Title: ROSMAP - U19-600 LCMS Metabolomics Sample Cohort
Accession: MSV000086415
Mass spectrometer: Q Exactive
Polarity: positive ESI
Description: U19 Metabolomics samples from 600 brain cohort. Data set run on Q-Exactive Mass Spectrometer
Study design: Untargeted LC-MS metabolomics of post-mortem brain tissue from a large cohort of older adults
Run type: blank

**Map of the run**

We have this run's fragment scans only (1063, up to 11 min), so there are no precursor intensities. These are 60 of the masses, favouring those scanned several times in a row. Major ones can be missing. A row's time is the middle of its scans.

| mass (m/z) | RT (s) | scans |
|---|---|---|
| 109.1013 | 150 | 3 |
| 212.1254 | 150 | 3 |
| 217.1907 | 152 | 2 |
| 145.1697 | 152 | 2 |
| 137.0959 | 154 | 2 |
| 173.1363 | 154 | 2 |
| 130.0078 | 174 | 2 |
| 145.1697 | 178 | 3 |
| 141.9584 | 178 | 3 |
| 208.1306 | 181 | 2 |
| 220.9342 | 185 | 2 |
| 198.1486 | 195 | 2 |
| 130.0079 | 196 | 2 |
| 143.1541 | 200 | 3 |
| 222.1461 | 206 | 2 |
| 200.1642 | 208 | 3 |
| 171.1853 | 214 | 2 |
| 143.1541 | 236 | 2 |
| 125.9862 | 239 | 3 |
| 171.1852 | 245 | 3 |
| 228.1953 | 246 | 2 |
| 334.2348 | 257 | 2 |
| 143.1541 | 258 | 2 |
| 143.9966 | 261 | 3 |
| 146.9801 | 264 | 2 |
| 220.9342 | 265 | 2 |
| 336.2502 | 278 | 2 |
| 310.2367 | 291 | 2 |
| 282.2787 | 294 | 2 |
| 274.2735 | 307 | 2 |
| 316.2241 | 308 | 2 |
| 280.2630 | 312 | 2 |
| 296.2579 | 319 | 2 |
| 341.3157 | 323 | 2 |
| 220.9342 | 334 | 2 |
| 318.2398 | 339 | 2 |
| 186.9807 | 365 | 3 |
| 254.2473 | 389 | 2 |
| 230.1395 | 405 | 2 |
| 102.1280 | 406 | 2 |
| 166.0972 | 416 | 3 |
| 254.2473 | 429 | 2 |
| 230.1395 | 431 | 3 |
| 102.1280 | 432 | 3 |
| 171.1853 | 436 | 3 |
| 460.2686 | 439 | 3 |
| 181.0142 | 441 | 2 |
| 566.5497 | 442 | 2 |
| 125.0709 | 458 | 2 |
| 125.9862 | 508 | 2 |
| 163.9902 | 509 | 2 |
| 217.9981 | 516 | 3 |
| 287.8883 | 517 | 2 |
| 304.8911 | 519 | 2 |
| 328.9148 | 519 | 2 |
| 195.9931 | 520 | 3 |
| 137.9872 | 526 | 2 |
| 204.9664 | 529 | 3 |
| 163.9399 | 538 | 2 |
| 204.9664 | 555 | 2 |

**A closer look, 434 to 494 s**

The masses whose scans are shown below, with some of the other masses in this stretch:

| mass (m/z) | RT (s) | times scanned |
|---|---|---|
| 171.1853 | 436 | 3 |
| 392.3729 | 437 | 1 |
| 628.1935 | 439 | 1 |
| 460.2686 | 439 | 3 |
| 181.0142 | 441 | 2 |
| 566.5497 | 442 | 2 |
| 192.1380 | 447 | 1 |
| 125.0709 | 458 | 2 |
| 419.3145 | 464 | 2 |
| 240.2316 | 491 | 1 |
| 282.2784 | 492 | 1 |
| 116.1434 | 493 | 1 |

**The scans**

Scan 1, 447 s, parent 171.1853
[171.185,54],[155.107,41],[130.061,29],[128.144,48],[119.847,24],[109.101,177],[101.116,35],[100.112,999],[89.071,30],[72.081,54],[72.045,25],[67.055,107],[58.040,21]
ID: C10H23N2+; most likely C10H22N2 as [M+H]+. No structure assigned. Confidence 0.91.
Assigned peaks: 67.055: C5H7+; 72.081: C4H10N+ (loss of C6H13N); 100.112: C6H14N+ (loss of C4H9N); 128.144: C8H18N+ (loss of C2H5N); 171.185: C10H23N2+ (precursor)

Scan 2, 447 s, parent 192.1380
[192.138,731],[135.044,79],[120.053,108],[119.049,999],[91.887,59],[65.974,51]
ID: Ion formula C12H18NO+; adduct and structure open. Confidence 1.00.
Assigned peaks: 119.049: C8H7O+ (loss of C4H11N); 192.138: C12H18NO+ (precursor)

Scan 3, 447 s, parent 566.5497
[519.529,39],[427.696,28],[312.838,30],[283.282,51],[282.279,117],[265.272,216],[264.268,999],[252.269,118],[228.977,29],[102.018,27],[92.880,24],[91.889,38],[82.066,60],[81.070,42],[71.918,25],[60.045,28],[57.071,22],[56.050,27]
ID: Level 3: Cer 18:1;O2/18:0 | C36H71NO3 | [M+H]+. Double-bond positions are not determined.
Assigned peaks: 81.070: C6H9+; 82.066: C5H8N+; 252.269: C17H34N+; 264.268: C18H34N+; 282.279: C18H36NO+

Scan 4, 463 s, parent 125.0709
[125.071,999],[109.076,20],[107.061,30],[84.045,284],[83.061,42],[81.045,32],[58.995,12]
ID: Ion formula C6H9N2O+; adduct and structure open. Confidence 1.00.
Assigned peaks: 81.045: C4H5N2+ (loss of C2H4O); 83.061: C4H7N2+ (loss of C2H2O); 84.045: C4H6NO+ (loss of C2H3N); 107.061: C6H7N2+ (loss of H2O); 125.071: C6H9N2O+ (precursor)

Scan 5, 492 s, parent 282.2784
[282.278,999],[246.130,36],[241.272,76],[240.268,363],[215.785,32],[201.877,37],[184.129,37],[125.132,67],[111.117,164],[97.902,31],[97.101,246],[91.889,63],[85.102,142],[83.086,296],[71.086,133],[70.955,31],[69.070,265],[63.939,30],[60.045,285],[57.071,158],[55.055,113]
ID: Ion formula C18H36NO+; adduct and structure open. Confidence 1.00.
Assigned peaks: 55.055: C4H7+; 57.071: C4H9+; 60.045: C2H6NO+; 69.070: C5H9+; 71.086: C5H11+; 83.086: C6H11+ (loss of C12H25NO); 85.102: C6H13+ (loss of C12H23NO); 97.101: C7H13+ (loss of C11H23NO); 111.117: C8H15+ (loss of C10H21NO); 125.132: C9H17+ (loss of C9H19NO); 240.268: C16H34N+ (loss of C2H2O); 282.278: C18H36NO+ (precursor)
Candidates, with the chance of each: N-[(E)-hexadec-2-enyl]acetamide, CCCCCCCCCCCCCC=CCNC(C)=O as [M+H]+, p=0.27; N-[(2S,3R)-3-hydroxyhexadecan-2-yl]acetamide, CCCCCCCCCCCCCC(O)C(C)NC(C)=O as [M+H-H2O]+, p=0.08; other, p=0.65

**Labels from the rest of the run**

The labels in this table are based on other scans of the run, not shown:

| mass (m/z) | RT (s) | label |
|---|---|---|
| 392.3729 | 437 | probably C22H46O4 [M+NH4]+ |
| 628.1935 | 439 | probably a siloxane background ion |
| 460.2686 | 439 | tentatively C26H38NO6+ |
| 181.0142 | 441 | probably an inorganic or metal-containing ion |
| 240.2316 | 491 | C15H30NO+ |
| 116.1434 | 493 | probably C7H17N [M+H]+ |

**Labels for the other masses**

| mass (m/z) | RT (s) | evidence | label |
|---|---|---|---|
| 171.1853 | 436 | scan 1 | probably C10H22N2 [M+H]+ |
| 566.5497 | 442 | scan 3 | Cer 18:1;O2/18:0, C36H71NO3 [M+H]+ |
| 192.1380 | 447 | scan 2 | C12H18NO+ |
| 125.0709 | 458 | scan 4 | C6H9N2O+ |
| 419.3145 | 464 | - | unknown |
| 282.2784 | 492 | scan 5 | C18H36NO+ |